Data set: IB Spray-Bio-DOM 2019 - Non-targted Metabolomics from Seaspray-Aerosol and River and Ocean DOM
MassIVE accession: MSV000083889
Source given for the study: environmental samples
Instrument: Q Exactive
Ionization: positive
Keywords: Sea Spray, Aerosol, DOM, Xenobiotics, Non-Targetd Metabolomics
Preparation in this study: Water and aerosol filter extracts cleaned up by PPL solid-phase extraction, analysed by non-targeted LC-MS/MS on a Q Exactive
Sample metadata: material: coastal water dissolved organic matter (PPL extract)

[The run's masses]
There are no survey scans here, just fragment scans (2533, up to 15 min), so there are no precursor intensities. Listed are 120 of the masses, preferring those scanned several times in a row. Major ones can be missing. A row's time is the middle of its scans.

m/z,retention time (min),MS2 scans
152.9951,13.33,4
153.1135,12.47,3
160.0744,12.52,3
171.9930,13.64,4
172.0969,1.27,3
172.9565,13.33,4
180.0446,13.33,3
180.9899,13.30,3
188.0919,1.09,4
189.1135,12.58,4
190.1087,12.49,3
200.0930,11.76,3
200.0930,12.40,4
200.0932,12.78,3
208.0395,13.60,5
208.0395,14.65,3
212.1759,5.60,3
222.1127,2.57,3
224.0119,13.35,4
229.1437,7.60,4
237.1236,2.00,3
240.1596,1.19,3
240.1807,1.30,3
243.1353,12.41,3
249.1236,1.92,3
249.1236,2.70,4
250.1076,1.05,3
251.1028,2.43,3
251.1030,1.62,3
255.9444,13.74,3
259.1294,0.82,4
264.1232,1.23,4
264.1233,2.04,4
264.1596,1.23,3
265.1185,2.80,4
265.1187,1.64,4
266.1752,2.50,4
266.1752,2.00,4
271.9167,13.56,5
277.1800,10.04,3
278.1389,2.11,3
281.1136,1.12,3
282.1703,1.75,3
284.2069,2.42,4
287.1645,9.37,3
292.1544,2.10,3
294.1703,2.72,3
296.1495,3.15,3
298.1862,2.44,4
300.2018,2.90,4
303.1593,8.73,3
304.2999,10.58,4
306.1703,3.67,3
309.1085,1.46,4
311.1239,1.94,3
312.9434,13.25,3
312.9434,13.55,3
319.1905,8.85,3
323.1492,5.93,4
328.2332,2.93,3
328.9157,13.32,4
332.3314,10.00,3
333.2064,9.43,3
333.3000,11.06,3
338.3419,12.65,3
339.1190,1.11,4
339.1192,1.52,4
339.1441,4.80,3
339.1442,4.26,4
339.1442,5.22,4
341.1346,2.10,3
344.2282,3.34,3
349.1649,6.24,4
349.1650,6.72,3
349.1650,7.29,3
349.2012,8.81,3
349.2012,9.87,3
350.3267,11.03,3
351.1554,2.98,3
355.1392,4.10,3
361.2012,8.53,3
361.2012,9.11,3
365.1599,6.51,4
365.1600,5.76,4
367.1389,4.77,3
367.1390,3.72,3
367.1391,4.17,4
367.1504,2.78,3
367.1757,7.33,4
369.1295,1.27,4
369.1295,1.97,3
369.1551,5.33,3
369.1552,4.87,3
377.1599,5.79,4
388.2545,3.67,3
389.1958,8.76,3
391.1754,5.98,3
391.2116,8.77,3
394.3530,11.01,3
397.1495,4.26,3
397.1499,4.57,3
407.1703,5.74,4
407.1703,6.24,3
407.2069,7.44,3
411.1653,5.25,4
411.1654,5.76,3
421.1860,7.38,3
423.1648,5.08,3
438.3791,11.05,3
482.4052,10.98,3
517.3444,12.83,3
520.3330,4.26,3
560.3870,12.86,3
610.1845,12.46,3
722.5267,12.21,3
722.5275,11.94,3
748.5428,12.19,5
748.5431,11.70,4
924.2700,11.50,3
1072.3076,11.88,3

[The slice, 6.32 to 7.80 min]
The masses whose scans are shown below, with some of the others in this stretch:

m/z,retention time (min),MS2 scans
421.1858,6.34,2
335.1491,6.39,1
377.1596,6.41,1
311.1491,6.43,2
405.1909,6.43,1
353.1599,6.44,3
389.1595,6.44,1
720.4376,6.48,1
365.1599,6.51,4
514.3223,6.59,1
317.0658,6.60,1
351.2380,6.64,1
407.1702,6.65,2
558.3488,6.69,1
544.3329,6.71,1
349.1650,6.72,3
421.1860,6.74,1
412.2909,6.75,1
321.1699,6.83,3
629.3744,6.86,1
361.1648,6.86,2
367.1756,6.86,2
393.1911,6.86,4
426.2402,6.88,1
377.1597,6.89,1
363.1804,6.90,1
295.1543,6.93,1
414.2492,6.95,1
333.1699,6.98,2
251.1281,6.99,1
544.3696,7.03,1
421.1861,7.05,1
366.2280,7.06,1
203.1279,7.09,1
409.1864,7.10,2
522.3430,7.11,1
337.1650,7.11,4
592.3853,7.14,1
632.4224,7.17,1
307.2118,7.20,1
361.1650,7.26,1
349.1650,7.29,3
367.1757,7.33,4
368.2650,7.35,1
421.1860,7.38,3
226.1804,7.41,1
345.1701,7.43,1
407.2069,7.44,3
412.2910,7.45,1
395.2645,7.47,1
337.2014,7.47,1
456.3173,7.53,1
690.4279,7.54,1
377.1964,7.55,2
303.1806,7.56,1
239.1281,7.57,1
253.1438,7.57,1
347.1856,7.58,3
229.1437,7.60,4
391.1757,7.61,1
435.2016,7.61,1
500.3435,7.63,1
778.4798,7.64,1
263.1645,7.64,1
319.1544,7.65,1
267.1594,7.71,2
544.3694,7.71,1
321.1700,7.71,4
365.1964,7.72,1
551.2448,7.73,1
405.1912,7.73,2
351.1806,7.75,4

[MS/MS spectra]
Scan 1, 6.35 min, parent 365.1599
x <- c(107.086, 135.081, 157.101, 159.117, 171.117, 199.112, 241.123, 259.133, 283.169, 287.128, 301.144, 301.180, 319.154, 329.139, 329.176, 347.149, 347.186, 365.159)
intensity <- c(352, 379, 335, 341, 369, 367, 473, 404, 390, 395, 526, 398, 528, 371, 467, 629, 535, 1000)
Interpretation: C19H25O7+; most likely C19H24O7 as [M+H]+. No structure assigned. Confidence 0.88.
Fragment ions:
  107.086 = C8H11+
  135.081 = C9H11O+
  157.101 = C12H13+
  159.117 = C12H15+
  171.117 = C13H15+ loss of C6H10O7
  199.112 = C14H15O+ loss of C5H10O6
  241.123 = C16H17O2+ loss of C3H8O5
  259.133 = C16H19O3+ loss of C3H6O4
  287.128 = C17H19O4+ loss of C2H6O3
  301.144 = C18H21O4+ loss of CH2O2 + H2O
  319.154 = C18H23O5+ loss of CH2O2
  329.139 = C19H21O5+ loss of 2 H2O
  347.149 = C19H23O6+ loss of H2O
  365.159 = precursor

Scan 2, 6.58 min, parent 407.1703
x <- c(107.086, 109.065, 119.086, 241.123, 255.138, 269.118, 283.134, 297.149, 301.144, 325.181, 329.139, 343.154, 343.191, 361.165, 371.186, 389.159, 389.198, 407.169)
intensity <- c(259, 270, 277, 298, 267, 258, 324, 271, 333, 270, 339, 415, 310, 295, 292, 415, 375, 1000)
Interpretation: C21H27O8+; most likely C21H26O8 as [M+H]+. No structure assigned. Confidence 0.83.
Fragment ions:
  107.086 = C8H11+
  109.065 = C7H9O+
  119.086 = C9H11+
  241.123 = C16H17O2+ loss of C5H10O6
  255.138 = C17H19O2+ loss of C4H8O6
  269.118 = C17H17O3+ loss of C4H10O5
  283.134 = C18H19O3+ loss of C3H8O5
  297.149 = C19H21O3+ loss of C2H6O5
  301.144 = C18H21O4+ loss of C3H6O4
  329.139 = C19H21O5+ loss of C2H6O3
  343.154 = C20H23O5+ loss of CH2O2 + H2O
  361.165 = C20H25O6+ loss of CH2O2
  389.159 = C21H25O7+ loss of H2O
  407.169 = precursor

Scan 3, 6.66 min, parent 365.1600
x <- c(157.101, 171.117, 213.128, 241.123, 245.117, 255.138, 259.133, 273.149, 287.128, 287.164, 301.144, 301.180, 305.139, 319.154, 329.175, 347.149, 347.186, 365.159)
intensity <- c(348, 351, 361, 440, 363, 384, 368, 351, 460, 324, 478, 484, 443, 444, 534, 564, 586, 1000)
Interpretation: C19H25O7+; most likely C19H24O7 as [M+H]+. No structure assigned. Confidence 0.86.
Fragment ions:
  157.101 = C12H13+
  171.117 = C13H15+ loss of C6H10O7
  213.128 = C15H17O+ loss of C4H8O6
  241.123 = C16H17O2+ loss of C3H8O5
  245.117 = C15H17O3+ loss of C4H8O4
  255.138 = C17H19O2+ loss of C2H6O5
  259.133 = C16H19O3+ loss of C3H6O4
  273.149 = C17H21O3+ loss of C2H4O4
  287.128 = C17H19O4+ loss of C2H6O3
  287.164 = C18H23O3+ loss of CH2O4
  301.144 = C18H21O4+ loss of CH2O2 + H2O
  305.139 = C17H21O5+ loss of C2H4O2
  319.154 = C18H23O5+ loss of CH2O2
  347.149 = C19H23O6+ loss of H2O
  365.159 = precursor

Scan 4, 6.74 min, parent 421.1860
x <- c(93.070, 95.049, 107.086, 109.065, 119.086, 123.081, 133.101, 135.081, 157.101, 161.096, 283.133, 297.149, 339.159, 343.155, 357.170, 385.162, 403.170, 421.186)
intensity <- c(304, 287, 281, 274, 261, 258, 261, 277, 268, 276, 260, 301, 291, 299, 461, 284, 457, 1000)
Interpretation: C22H29O8+; most likely C22H28O8 as [M+H]+. No structure assigned. Confidence 0.90.
Fragment ions:
  93.070 = C7H9+
  95.049 = C6H7O+
  107.086 = C8H11+
  109.065 = C7H9O+
  119.086 = C9H11+
  123.081 = C8H11O+
  133.101 = C10H13+
  135.081 = C9H11O+
  157.101 = C12H13+
  161.096 = C11H13O+
  283.133 = C18H19O3+ loss of C4H10O5
  297.149 = C19H21O3+ loss of C3H8O5
  339.159 = C21H23O4+
  343.155 = C20H23O5+ loss of C2H6O3
  357.170 = C21H25O5+ loss of CH2O2 + H2O
  421.186 = precursor

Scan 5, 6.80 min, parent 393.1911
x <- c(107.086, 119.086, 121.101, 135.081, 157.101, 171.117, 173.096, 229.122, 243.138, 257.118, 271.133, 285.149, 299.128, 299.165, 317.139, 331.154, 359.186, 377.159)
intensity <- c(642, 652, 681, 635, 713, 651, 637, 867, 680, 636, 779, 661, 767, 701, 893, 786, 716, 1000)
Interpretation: C21H29O7+; most likely C21H28O7 as [M+H]+. No structure assigned. A better scan would help confirm this. Confidence 0.85.
Fragment ions:
  107.086 = C8H11+
  119.086 = C9H11+
  121.101 = C9H13+
  135.081 = C9H11O+
  157.101 = C12H13+
  171.117 = C13H15+
  173.096 = C12H13O+
  229.122 = C15H17O2+ loss of C6H12O5
  243.138 = C16H19O2+ loss of C5H10O5
  257.118 = C16H17O3+ loss of C5H12O4
  271.133 = C17H19O3+ loss of C4H10O4
  285.149 = C18H21O3+ loss of C3H8O4
  299.128 = C18H19O4+
  299.165 = C19H23O3+ loss of C2H6O4
  317.139 = C18H21O5+ loss of C3H8O2
  331.154 = C19H23O5+ loss of C2H6O2
  377.159 = C20H25O7+ loss of CH4

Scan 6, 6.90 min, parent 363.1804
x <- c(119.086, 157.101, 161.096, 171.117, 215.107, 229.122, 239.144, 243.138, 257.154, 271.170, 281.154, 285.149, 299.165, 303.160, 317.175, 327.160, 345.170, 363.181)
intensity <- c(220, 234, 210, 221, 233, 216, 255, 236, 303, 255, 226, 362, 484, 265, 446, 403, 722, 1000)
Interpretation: C20H27O6+; most likely C20H26O6 as [M+H]+. No structure assigned. Confidence 0.93.
Fragment ions:
  119.086 = C9H11+
  157.101 = C12H13+
  161.096 = C11H13O+
  171.117 = C13H15+ loss of C7H12O6
  215.107 = C14H15O2+ loss of C6H12O4
  229.122 = C15H17O2+ loss of C5H10O4
  239.144 = C17H19O+ loss of C3H8O5
  243.138 = C16H19O2+ loss of C4H8O4
  257.154 = C17H21O2+ loss of C3H6O4
  271.170 = C18H23O2+ loss of C2H4O4
  281.154 = C19H21O2+
  285.149 = C18H21O3+ loss of C2H6O3
  299.165 = C19H23O3+ loss of CH2O2 + H2O
  303.160 = C18H23O4+ loss of C2H4O2
  317.175 = C19H25O4+ loss of CH2O2
  327.160 = C20H23O4+ loss of 2 H2O
  345.170 = C20H25O5+ loss of H2O
  363.181 = precursor

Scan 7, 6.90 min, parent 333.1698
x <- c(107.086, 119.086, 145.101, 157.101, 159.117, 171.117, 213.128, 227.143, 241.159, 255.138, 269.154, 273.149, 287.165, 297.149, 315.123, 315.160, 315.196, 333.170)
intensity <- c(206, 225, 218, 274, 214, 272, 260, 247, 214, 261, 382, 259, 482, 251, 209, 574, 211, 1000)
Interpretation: Ion formula C19H25O5+; adduct and structure open. Confidence 1.00.
Fragment ions:
  107.086 = C8H11+
  119.086 = C9H11+
  145.101 = C11H13+ loss of C8H12O5
  157.101 = C12H13+ loss of C7H12O5
  159.117 = C12H15+ loss of C7H10O5
  171.117 = C13H15+ loss of C6H10O5
  213.128 = C15H17O+ loss of C4H8O4
  227.143 = C16H19O+ loss of C3H6O4
  241.159 = C17H21O+ loss of C2H4O4
  255.138 = C17H19O2+ loss of C2H6O3
  269.154 = C18H21O2+ loss of CH2O2 + H2O
  273.149 = C17H21O3+ loss of C2H4O2
  287.165 = C18H23O3+ loss of CH2O2
  297.149 = C19H21O3+ loss of 2 H2O
  315.160 = C19H23O4+ loss of H2O
  333.170 = precursor

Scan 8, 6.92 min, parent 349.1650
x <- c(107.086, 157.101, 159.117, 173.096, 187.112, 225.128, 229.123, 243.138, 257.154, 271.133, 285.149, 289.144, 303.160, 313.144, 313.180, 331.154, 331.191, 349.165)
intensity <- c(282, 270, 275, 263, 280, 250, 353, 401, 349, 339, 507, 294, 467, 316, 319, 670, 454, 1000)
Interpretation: Ion formula C19H25O6+; adduct and structure open. Confidence 1.00.
Fragment ions:
  107.086 = C8H11+
  157.101 = C12H13+ loss of C7H12O6
  159.117 = C12H15+ loss of C7H10O6
  173.096 = C12H13O+ loss of C7H12O5
  187.112 = C13H15O+ loss of C6H10O5
  225.128 = C16H17O+ loss of C3H8O5
  229.123 = C15H17O2+ loss of C4H8O4
  243.138 = C16H19O2+ loss of C3H6O4
  257.154 = C17H21O2+ loss of C2H4O4
  271.133 = C17H19O3+ loss of C2H6O3
  285.149 = C18H21O3+ loss of CH2O2 + H2O
  289.144 = C17H21O4+ loss of C2H4O2
  303.160 = C18H23O4+ loss of CH2O2
  313.144 = C19H21O4+ loss of 2 H2O
  331.154 = C19H23O5+ loss of H2O
  349.165 = precursor

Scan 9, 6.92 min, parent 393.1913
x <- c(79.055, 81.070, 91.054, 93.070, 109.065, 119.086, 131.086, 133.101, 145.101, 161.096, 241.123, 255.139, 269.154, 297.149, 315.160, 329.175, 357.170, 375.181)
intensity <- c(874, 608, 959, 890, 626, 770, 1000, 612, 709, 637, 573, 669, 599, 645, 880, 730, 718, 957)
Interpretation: C21H29O7+; most likely C21H28O7 as [M+H]+. No structure assigned. Confidence 0.86.
Fragment ions:
  79.055 = C6H7+
  81.070 = C6H9+
  91.054 = C7H7+
  93.070 = C7H9+
  109.065 = C7H9O+
  119.086 = C9H11+
  131.086 = C10H11+
  133.101 = C10H13+
  145.101 = C11H13+
  161.096 = C11H13O+
  241.123 = C16H17O2+ loss of C5H12O5
  255.139 = C17H19O2+ loss of C4H10O5
  269.154 = C18H21O2+ loss of C3H8O5
  297.149 = C19H21O3+
  315.160 = C19H23O4+ loss of C2H6O3
  329.175 = C20H25O4+ loss of CH2O2 + H2O
  357.170 = C21H25O5+ loss of 2 H2O
  375.181 = C21H27O6+ loss of H2O

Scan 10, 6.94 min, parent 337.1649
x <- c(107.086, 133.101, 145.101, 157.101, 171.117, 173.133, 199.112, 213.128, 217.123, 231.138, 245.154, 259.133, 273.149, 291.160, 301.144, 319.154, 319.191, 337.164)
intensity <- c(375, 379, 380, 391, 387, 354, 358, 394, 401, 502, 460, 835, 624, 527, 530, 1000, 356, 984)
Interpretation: C18H25O6+; most likely C18H24O6 as [M+H]+. No structure assigned. Confidence 0.93.
Fragment ions:
  107.086 = C8H11+
  133.101 = C10H13+
  145.101 = C11H13+ loss of C7H12O6
  157.101 = C12H13+ loss of C6H12O6
  171.117 = C13H15+ loss of C5H10O6
  173.133 = C13H17+ loss of C5H8O6
  199.112 = C14H15O+ loss of C4H10O5
  213.128 = C15H17O+ loss of C3H8O5
  217.123 = C14H17O2+ loss of C4H8O4
  231.138 = C15H19O2+ loss of C3H6O4
  245.154 = C16H21O2+ loss of C2H4O4
  259.133 = C16H19O3+ loss of C2H6O3
  273.149 = C17H21O3+ loss of CH2O2 + H2O
  291.160 = C17H23O4+ loss of CH2O2
  301.144 = C18H21O4+ loss of 2 H2O
  319.154 = C18H23O5+ loss of H2O
  337.164 = precursor

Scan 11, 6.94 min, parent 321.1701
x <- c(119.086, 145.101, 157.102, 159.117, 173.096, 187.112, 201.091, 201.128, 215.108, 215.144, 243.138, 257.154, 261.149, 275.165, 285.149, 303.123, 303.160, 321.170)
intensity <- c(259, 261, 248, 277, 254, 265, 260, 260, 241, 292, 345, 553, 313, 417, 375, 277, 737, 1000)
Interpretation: Ion formula C18H25O5+; adduct and structure open. Confidence 1.00.
Fragment ions:
  119.086 = C9H11+
  145.101 = C11H13+ loss of C7H12O5
  157.102 = C12H13+ loss of C6H12O5
  159.117 = C12H15+ loss of C6H10O5
  173.096 = C12H13O+ loss of C6H12O4
  187.112 = C13H15O+ loss of C5H10O4
  201.091 = C13H13O2+ loss of C5H12O3
  201.128 = C14H17O+ loss of C4H8O4
  215.108 = C14H15O2+ loss of C4H10O3
  215.144 = C15H19O+ loss of C3H6O4
  243.138 = C16H19O2+ loss of C2H6O3
  257.154 = C17H21O2+ loss of CH2O2 + H2O
  261.149 = C16H21O3+ loss of C2H4O2
  275.165 = C17H23O3+ loss of CH2O2
  285.149 = C18H21O3+ loss of 2 H2O
  303.160 = C18H23O4+ loss of H2O
  321.170 = precursor

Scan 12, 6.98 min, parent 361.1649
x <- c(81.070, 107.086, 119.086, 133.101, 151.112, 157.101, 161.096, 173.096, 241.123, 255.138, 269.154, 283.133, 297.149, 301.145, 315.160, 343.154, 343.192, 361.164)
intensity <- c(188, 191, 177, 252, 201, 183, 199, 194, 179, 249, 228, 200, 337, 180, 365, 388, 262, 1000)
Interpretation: Ion formula C20H25O6+; adduct and structure open. Confidence 1.00.
Fragment ions:
  81.070 = C6H9+
  107.086 = C8H11+
  119.086 = C9H11+
  133.101 = C10H13+
  151.112 = C10H15O+
  157.101 = C12H13+
  161.096 = C11H13O+
  173.096 = C12H13O+ loss of C8H12O5
  241.123 = C16H17O2+ loss of C4H8O4
  255.138 = C17H19O2+ loss of C3H6O4
  269.154 = C18H21O2+ loss of C2H4O4
  283.133 = C18H19O3+ loss of C2H6O3
  297.149 = C19H21O3+ loss of CH2O2 + H2O
  315.160 = C19H23O4+ loss of CH2O2
  343.154 = C20H23O5+ loss of H2O
  361.164 = precursor

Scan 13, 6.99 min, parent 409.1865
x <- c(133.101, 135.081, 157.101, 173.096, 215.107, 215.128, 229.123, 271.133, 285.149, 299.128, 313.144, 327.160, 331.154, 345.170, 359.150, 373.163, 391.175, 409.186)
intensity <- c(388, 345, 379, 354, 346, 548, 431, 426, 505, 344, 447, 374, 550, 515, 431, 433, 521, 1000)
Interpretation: C21H29O8+; most likely C21H28O8 as [M+H]+. No structure assigned. Confidence 0.90.
Fragment ions:
  133.101 = C10H13+
  135.081 = C9H11O+
  157.101 = C12H13+
  173.096 = C12H13O+
  215.107 = C14H15O2+ loss of C7H14O6
  215.128 = C11H19O4+ loss of C10H10O4
  229.123 = C15H17O2+ loss of C6H12O6
  271.133 = C17H19O3+ loss of C4H10O5
  285.149 = C18H21O3+ loss of C3H8O5
  299.128 = C18H19O4+
  313.144 = C19H21O4+
  327.160 = C20H23O4+
  331.154 = C19H23O5+ loss of C2H6O3
  345.170 = C20H25O5+ loss of CH2O2 + H2O
  359.150 = C20H23O6+
  391.175 = C21H27O7+ loss of H2O
  409.186 = precursor

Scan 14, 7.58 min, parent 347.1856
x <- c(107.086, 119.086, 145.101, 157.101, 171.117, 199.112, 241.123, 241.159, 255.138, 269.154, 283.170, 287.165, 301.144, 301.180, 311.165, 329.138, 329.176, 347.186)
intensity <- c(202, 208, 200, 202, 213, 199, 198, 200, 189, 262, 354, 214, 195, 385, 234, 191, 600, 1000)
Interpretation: Ion formula C20H27O5+; adduct and structure open. Confidence 1.00.
Fragment ions:
  107.086 = C8H11+
  119.086 = C9H11+
  145.101 = C11H13+
  157.101 = C12H13+ loss of C8H14O5
  171.117 = C13H15+ loss of C7H12O5
  199.112 = C14H15O+ loss of C6H12O4
  241.123 = C16H17O2+ loss of C4H10O3
  241.159 = C17H21O+ loss of C3H6O4
  255.138 = C17H19O2+ loss of C3H8O3
  269.154 = C18H21O2+ loss of C2H6O3
  283.170 = C19H23O2+ loss of CH2O2 + H2O
  287.165 = C18H23O3+ loss of C2H4O2
  301.144 = C18H21O4+ loss of C2H6O
  301.180 = C19H25O3+ loss of CH2O2
  311.165 = C20H23O3+ loss of 2 H2O
  329.176 = C20H25O4+ loss of H2O
  347.186 = precursor

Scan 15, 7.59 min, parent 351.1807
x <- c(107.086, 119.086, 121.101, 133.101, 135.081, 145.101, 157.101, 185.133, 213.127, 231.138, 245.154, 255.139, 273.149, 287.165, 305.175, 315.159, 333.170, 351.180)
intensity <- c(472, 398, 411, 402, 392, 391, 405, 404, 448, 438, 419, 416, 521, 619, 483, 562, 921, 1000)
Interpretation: C19H27O6+; most likely C19H26O6 as [M+H]+. No structure assigned. Confidence 0.89.
Fragment ions:
  107.086 = C8H11+
  119.086 = C9H11+
  121.101 = C9H13+
  133.101 = C10H13+
  135.081 = C9H11O+
  145.101 = C11H13+
  157.101 = C12H13+ loss of C7H14O6
  185.133 = C14H17+ loss of C5H10O6
  213.127 = C15H17O+ loss of C4H10O5
  231.138 = C15H19O2+ loss of C4H8O4
  245.154 = C16H21O2+ loss of C3H6O4
  255.139 = C17H19O2+
  273.149 = C17H21O3+ loss of C2H6O3
  287.165 = C18H23O3+ loss of CH2O2 + H2O
  305.175 = C18H25O4+ loss of CH2O2
  315.159 = C19H23O4+ loss of 2 H2O
  333.170 = C19H25O5+ loss of H2O
  351.180 = precursor

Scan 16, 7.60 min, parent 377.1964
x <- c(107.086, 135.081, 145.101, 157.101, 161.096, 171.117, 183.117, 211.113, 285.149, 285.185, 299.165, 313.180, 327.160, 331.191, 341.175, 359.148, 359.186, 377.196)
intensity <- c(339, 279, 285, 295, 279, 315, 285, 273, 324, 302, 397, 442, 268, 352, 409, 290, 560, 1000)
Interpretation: C21H29O6+; most likely C21H28O6 as [M+H]+. No structure assigned. Confidence 0.92.
Fragment ions:
  107.086 = C8H11+
  135.081 = C9H11O+
  145.101 = C11H13+
  157.101 = C12H13+
  161.096 = C11H13O+
  171.117 = C13H15+
  183.117 = C14H15+ loss of C7H14O6
  211.113 = C15H15O+ loss of C6H14O5
  285.149 = C18H21O3+ loss of C3H8O3
  285.185 = C19H25O2+ loss of C2H4O4
  299.165 = C19H23O3+ loss of C2H6O3
  313.180 = C20H25O3+ loss of CH2O2 + H2O
  327.160 = C20H23O4+
  331.191 = C20H27O4+ loss of CH2O2
  341.175 = C21H25O4+ loss of 2 H2O
  359.186 = C21H27O5+ loss of H2O
  377.196 = precursor

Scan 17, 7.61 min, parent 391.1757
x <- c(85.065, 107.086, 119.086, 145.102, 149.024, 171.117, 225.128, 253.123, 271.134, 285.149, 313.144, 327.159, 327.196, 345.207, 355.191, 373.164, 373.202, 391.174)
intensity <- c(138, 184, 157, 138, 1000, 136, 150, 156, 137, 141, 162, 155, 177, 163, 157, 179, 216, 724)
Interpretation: C21H27O7+; most likely C21H26O7 as [M+H]+. No structure assigned. Confidence 0.77.
Fragment ions:
  85.065 = C5H9O+
  107.086 = C8H11+
  119.086 = C9H11+
  145.102 = C11H13+
  149.024 = C8H5O3+
  171.117 = C13H15+
  225.128 = C16H17O+ loss of C5H10O6
  253.123 = C17H17O2+ loss of C4H10O5
  271.134 = C17H19O3+ loss of C4H8O4
  285.149 = C18H21O3+ loss of C3H6O4
  313.144 = C19H21O4+ loss of C2H6O3
  327.159 = C20H23O4+ loss of CH2O2 + H2O
  373.164 = C21H25O6+ loss of H2O
  391.174 = precursor

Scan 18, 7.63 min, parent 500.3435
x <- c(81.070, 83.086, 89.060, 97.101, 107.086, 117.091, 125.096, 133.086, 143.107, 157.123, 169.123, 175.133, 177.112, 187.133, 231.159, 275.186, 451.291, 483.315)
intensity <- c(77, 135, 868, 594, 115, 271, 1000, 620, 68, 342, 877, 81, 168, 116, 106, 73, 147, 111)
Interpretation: C23H50NO10+; most likely C23H46O10 as [M+NH4]+. No structure assigned. Confidence 1.00. Class: Fatty Acyls.
Ranked candidates for C23H46O10 [M+NH4]+:
  COC(=O)CCCCCCCOCCOCCOCCOCCOCCOCCOCCO (in silico): 15%
  not listed: 85%
Fragment ions:
  81.070 = C6H9+
  83.086 = C6H11+
  89.060 = C4H9O2+
  97.101 = C7H13+
  107.086 = C8H11+
  117.091 = C6H13O2+
  125.096 = C8H13O+
  133.086 = C6H13O3+
  143.107 = C8H15O2+
  157.123 = C9H17O2+
  169.123 = C10H17O2+
  175.133 = C9H19O3+
  177.112 = C8H17O4+
  187.133 = C10H19O3+
  231.159 = C12H23O4+
  275.186 = C14H27O5+
  451.291 = C22H43O9+

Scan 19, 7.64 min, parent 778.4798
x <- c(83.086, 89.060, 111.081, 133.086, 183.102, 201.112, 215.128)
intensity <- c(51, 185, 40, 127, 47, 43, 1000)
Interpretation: C35H72NO17+; most likely C35H68O17 as [M+NH4]+. No structure assigned. Confidence 0.93.
Ranked candidates for C35H68O17 [M+NH4]+:
  O=C(O)CCCCCCCC(=O)OCCOCCOCCOCCOCCOCCOCCOCCOCCOCCOCCOCCOCCO (in silico): 22%
  not listed: 78%
Fragment ions:
  83.086 = C6H11+
  89.060 = C4H9O2+
  111.081 = C7H11O+
  133.086 = C6H13O3+
  183.102 = C10H15O3+
  201.112 = C10H17O4+
  215.128 = C11H19O4+

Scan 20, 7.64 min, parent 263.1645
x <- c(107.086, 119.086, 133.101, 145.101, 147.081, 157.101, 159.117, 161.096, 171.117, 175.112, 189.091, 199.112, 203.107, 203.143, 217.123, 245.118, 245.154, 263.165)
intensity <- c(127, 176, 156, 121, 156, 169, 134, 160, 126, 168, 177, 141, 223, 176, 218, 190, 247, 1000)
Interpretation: Ion formula C16H23O3+; adduct and structure open. Confidence 1.00.
Fragment ions:
  107.086 = C8H11+ loss of C8H12O3
  119.086 = C9H11+ loss of C7H12O3
  133.101 = C10H13+ loss of C6H10O3
  145.101 = C11H13+ loss of C5H10O3
  147.081 = C10H11O+ loss of C6H12O2
  157.101 = C12H13+ loss of C4H10O3
  159.117 = C12H15+ loss of C4H8O3
  161.096 = C11H13O+ loss of C5H10O2
  171.117 = C13H15+ loss of C3H8O3
  175.112 = C12H15O+ loss of C4H8O2
  189.091 = C12H13O2+ loss of C4H10O
  199.112 = C14H15O+
  203.107 = C13H15O2+ loss of C3H8O
  203.143 = C14H19O+ loss of C2H4O2
  217.123 = C14H17O2+ loss of C2H6O
  245.154 = C16H21O2+ loss of H2O
  263.165 = precursor

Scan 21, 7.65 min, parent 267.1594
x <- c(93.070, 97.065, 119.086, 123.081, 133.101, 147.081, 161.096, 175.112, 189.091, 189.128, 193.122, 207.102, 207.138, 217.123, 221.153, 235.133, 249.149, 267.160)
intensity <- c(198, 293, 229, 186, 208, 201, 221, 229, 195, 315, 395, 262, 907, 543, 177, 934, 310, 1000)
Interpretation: Ion formula C15H23O4+; adduct and structure open. Confidence 1.00.
Fragment ions:
  93.070 = C7H9+ loss of C8H14O4
  97.065 = C6H9O+ loss of C9H14O3
  119.086 = C9H11+ loss of C6H12O4
  123.081 = C8H11O+ loss of C7H12O3
  133.101 = C10H13+ loss of C5H10O4
  147.081 = C10H11O+ loss of C5H12O3
  161.096 = C11H13O+ loss of C4H10O3
  175.112 = C12H15O+ loss of C3H8O3
  189.091 = C12H13O2+
  189.128 = C13H17O+ loss of C2H6O3
  193.122 = C12H17O2+ loss of C3H6O2
  207.102 = C12H15O3+ loss of C3H8O
  207.138 = C13H19O2+ loss of C2H4O2
  217.123 = C14H17O2+
  221.153 = C14H21O2+ loss of CH2O2
  235.133 = C14H19O3+ loss of CH4O
  249.149 = C15H21O3+ loss of H2O
  267.160 = precursor

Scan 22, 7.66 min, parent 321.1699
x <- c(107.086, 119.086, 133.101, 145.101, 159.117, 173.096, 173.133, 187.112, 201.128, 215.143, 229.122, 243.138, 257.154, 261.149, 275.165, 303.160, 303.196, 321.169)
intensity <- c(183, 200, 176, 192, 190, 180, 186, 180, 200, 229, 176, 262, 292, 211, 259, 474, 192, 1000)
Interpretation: C18H25O5+; most likely C18H24O5 as [M+H]+. No structure assigned. Confidence 0.89.
Fragment ions:
  107.086 = C8H11+
  119.086 = C9H11+
  133.101 = C10H13+ loss of C8H12O5
  145.101 = C11H13+ loss of C7H12O5
  159.117 = C12H15+ loss of C6H10O5
  173.096 = C12H13O+ loss of C6H12O4
  173.133 = C13H17+ loss of C5H8O5
  187.112 = C13H15O+ loss of C5H10O4
  201.128 = C14H17O+ loss of C4H8O4
  215.143 = C15H19O+ loss of C3H6O4
  229.122 = C15H17O2+ loss of C3H8O3
  243.138 = C16H19O2+ loss of C2H6O3
  257.154 = C17H21O2+ loss of CH2O2 + H2O
  261.149 = C16H21O3+ loss of C2H4O2
  275.165 = C17H23O3+ loss of CH2O2
  303.160 = C18H23O4+ loss of H2O
  321.169 = precursor

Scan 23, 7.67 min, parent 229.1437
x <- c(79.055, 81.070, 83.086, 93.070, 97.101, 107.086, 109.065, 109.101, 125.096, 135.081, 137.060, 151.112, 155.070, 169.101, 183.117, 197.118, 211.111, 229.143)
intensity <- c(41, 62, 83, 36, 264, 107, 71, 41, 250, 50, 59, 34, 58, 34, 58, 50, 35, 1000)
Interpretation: Ion formula C12H21O4+; adduct and structure open. Confidence 1.00.
Fragment ions:
  79.055 = C6H7+ loss of C6H14O4
  81.070 = C6H9+ loss of C6H12O4
  83.086 = C6H11+ loss of C6H10O4
  93.070 = C7H9+ loss of C5H12O4
  97.101 = C7H13+ loss of C5H8O4
  107.086 = C8H11+ loss of C4H10O4
  109.065 = C7H9O+ loss of C5H12O3
  109.101 = C8H13+ loss of C4H8O4
  125.096 = C8H13O+ loss of C4H8O3
  135.081 = C9H11O+
  151.112 = C10H15O+ loss of C2H6O3
  155.070 = C8H11O3+ loss of C4H10O
  197.118 = C11H17O3+ loss of CH4O
  229.143 = precursor

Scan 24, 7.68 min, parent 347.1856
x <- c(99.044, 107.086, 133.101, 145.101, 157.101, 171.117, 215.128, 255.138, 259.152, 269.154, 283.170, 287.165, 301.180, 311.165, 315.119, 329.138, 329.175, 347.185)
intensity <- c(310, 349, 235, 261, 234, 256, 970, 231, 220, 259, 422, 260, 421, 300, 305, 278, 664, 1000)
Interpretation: Ion formula C20H27O5+; adduct and structure open. Confidence 1.00.
Fragment ions:
  99.044 = C5H7O2+
  107.086 = C8H11+
  133.101 = C10H13+
  145.101 = C11H13+
  157.101 = C12H13+ loss of C8H14O5
  171.117 = C13H15+ loss of C7H12O5
  215.128 = C11H19O4+ loss of C9H8O
  255.138 = C17H19O2+ loss of C3H8O3
  269.154 = C18H21O2+ loss of C2H6O3
  283.170 = C19H23O2+ loss of CH2O2 + H2O
  287.165 = C18H23O3+ loss of C2H4O2
  301.180 = C19H25O3+ loss of CH2O2
  311.165 = C20H23O3+ loss of 2 H2O
  329.175 = C20H25O4+ loss of H2O
  347.185 = precursor

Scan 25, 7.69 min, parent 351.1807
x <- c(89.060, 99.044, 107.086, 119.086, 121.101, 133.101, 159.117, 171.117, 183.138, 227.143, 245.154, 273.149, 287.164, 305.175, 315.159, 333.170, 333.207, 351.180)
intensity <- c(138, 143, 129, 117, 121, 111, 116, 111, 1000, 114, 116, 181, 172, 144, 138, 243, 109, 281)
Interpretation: C19H27O6+; most likely C19H26O6 as [M+H]+. No structure assigned. Confidence 0.91.
Fragment ions:
  89.060 = C4H9O2+
  99.044 = C5H7O2+
  107.086 = C8H11+
  119.086 = C9H11+
  121.101 = C9H13+
  133.101 = C10H13+
  159.117 = C12H15+ loss of C7H12O6
  171.117 = C13H15+ loss of C6H12O6
  183.138 = C11H19O2+ loss of C8H8O4
  227.143 = C16H19O+ loss of C3H8O5
  245.154 = C16H21O2+ loss of C3H6O4
  273.149 = C17H21O3+ loss of C2H6O3
  287.164 = C18H23O3+ loss of CH2O2 + H2O
  305.175 = C18H25O4+ loss of CH2O2
  315.159 = C19H23O4+ loss of 2 H2O
  333.170 = C19H25O5+ loss of H2O
  351.180 = precursor

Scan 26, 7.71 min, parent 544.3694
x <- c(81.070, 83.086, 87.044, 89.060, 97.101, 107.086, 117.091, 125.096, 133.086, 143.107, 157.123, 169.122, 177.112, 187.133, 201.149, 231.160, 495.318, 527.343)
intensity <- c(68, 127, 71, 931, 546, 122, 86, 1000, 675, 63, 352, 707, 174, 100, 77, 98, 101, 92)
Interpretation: C25H54NO11+; most likely C25H50O11 as [M+NH4]+. No structure assigned. Confidence 1.00.
Ranked candidates for C25H50O11 [M+NH4]+:
  COC(=O)CCCCCCCOCCOCCOCCOCCOCCOCCOCCOCCO (in silico): 13%
  not listed: 87%
Fragment ions:
  81.070 = C6H9+
  83.086 = C6H11+
  87.044 = C4H7O2+
  89.060 = C4H9O2+
  97.101 = C7H13+
  107.086 = C8H11+
  117.091 = C6H13O2+
  125.096 = C8H13O+
  133.086 = C6H13O3+
  143.107 = C8H15O2+
  157.123 = C9H17O2+
  169.122 = C10H17O2+
  177.112 = C8H17O4+
  187.133 = C10H19O3+
  201.149 = C11H21O3+
  231.160 = C12H23O4+
  495.318 = C24H47O10+
  527.343 = C25H51O11+ loss of NH3

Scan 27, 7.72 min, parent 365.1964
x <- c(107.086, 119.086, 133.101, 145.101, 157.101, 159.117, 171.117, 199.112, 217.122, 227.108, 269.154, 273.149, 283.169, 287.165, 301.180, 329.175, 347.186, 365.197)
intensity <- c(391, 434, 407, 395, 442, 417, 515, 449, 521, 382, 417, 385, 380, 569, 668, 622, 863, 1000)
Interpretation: C20H29O6+; most likely C20H28O6 as [M+H]+. No structure assigned. Confidence 0.87.
Fragment ions:
  107.086 = C8H11+
  119.086 = C9H11+
  133.101 = C10H13+
  145.101 = C11H13+
  157.101 = C12H13+
  159.117 = C12H15+
  171.117 = C13H15+ loss of C7H14O6
  199.112 = C14H15O+ loss of C6H14O5
  217.122 = C14H17O2+ loss of C6H12O4
  269.154 = C18H21O2+
  273.149 = C17H21O3+ loss of C3H8O3
  283.169 = C19H23O2+
  287.165 = C18H23O3+ loss of C2H6O3
  301.180 = C19H25O3+ loss of CH2O2 + H2O
  329.175 = C20H25O4+ loss of 2 H2O
  347.186 = C20H27O5+ loss of H2O
  365.197 = precursor

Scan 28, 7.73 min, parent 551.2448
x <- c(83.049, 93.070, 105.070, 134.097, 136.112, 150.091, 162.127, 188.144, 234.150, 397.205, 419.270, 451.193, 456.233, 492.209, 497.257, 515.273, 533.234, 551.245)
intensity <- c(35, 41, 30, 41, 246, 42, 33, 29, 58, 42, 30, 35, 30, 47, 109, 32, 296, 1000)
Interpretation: C28H33ClFN8O+ fits the precursor's mass; [M+H]+ of C28H32ClFN8O. Structure not assigned.
Fragment ions:
  83.049 = C5H7O+
  93.070 = C7H9+
  134.097 = C9H12N+
  136.112 = C9H14N+
  150.091 = C9H12NO+
  162.127 = C11H16N+
  397.205 = C24H30ClN2O+ loss of C4H3FN6
  419.270 = C25H33N5O+•
  451.193 = C25H27ClFN5+•
  456.233 = C25H32ClFN5+ loss of C3HN3O
  492.209 = C26H28ClFN7+ loss of C2H5NO
  497.257 = C28H30FN8+
  533.234 = C28H31ClFN8+ loss of H2O
  551.245 = precursor

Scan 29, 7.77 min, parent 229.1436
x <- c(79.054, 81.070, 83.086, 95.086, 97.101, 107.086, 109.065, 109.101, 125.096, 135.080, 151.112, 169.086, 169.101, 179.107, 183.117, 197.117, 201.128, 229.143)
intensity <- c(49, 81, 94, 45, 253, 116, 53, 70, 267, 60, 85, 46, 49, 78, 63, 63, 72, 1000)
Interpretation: Ion formula C12H21O4+; adduct and structure open. Confidence 1.00.
Fragment ions:
  79.054 = C6H7+ loss of C6H14O4
  81.070 = C6H9+ loss of C6H12O4
  83.086 = C6H11+ loss of C6H10O4
  95.086 = C7H11+ loss of C5H10O4
  97.101 = C7H13+ loss of C5H8O4
  107.086 = C8H11+ loss of C4H10O4
  109.065 = C7H9O+ loss of C5H12O3
  109.101 = C8H13+ loss of C4H8O4
  125.096 = C8H13O+ loss of C4H8O3
  135.080 = C9H11O+
  151.112 = C10H15O+ loss of C2H6O3
  169.086 = C9H13O3+ loss of C3H8O
  179.107 = C11H15O2+
  197.117 = C11H17O3+ loss of CH4O
  229.143 = precursor

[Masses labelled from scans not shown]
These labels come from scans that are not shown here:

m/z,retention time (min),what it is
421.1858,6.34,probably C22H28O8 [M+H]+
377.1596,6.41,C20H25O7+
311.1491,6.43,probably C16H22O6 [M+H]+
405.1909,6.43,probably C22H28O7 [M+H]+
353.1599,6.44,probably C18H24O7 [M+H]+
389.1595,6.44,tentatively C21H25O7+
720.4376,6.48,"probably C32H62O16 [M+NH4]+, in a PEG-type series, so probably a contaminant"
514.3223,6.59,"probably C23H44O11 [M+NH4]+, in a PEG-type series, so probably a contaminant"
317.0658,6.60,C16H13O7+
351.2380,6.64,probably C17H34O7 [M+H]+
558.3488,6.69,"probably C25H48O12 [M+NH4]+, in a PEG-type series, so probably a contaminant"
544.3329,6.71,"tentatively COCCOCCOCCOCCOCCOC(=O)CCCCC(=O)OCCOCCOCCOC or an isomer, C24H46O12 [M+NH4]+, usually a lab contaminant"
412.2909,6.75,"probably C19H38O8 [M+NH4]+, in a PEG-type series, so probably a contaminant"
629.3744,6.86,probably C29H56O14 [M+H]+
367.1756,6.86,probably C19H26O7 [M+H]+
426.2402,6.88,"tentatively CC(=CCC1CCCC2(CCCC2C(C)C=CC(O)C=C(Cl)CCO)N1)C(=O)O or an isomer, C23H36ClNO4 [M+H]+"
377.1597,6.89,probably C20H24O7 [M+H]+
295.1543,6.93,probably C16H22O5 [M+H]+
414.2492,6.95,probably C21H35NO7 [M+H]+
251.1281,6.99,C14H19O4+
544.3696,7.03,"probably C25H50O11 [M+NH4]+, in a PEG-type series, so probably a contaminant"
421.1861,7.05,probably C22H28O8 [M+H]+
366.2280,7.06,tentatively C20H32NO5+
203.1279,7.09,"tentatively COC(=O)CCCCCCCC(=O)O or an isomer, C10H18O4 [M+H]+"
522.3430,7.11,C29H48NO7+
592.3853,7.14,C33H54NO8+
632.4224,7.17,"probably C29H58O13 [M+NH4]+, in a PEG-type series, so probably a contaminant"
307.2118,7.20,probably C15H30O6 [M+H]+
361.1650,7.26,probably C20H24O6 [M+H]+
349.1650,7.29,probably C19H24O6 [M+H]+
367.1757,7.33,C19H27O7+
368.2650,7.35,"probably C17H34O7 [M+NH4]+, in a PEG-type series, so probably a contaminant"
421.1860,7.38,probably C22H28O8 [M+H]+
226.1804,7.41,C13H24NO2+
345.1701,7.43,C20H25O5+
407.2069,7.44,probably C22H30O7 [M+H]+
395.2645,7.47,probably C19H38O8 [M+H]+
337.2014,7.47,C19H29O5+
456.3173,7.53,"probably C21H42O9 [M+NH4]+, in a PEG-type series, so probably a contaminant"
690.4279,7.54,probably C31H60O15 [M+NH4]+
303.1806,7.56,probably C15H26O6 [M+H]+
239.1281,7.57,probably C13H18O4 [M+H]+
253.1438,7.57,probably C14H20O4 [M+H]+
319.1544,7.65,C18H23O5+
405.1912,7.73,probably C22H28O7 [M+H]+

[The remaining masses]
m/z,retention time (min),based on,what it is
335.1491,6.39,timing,probably [M+H-H2O]+ of the molecule that gives 353.1599 (C18H24O7)
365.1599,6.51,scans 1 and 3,probably C19H24O7 [M+H]+
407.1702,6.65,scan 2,probably C21H26O8 [M+H]+
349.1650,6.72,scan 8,C19H25O6+
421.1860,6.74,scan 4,probably C22H28O8 [M+H]+
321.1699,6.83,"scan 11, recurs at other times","C18H25O5+ (perhaps background, or a peak's tail)"
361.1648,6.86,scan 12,C20H25O6+
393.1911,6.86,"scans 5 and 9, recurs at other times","probably C21H28O7 [M+H]+ (perhaps background, or a peak's tail)"
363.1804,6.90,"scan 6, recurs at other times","probably C20H26O6 [M+H]+ (perhaps background, or a peak's tail)"
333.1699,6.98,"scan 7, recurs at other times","C19H25O5+ (perhaps background, or a peak's tail)"
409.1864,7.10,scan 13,probably C21H28O8 [M+H]+
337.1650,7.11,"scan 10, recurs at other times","probably C18H24O6 [M+H]+ (perhaps background, or a peak's tail)"
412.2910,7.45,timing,probably [M+NH4]+ of the molecule that gives 395.2645 (C19H38O8)
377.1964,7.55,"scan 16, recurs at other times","probably C21H28O6 [M+H]+ (perhaps background, or a peak's tail)"
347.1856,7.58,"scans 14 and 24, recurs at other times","C20H27O5+ (perhaps background, or a peak's tail)"
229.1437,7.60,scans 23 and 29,C12H21O4+
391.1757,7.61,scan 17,probably C21H26O7 [M+H]+
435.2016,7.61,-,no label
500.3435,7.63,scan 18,"probably C23H46O10 [M+NH4]+, in a PEG-type series, so probably a contaminant"
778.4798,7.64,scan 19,probably C35H68O17 [M+NH4]+
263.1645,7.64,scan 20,C16H23O3+
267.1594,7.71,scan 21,C15H23O4+
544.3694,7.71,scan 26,"probably C25H50O11 [M+NH4]+, in a PEG-type series, so probably a contaminant"
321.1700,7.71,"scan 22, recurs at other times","probably C18H24O5 [M+H]+ (perhaps background, or a peak's tail)"
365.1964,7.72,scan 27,probably C20H28O6 [M+H]+
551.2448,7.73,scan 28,probably C28H32ClFN8O [M+H]+
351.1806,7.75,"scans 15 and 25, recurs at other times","probably C19H26O6 [M+H]+ (perhaps background, or a peak's tail)"

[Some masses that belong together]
- At 6.44 min, 2 masses probably come from one molecule, C18H24O7: 353.1599 [M+H]+ and 335.1491 [M+H-H2O]+.
- At 7.47 min, 2 masses probably come from one molecule, C19H38O8: 395.2645 [M+H]+ and 412.2910 [M+NH4]+.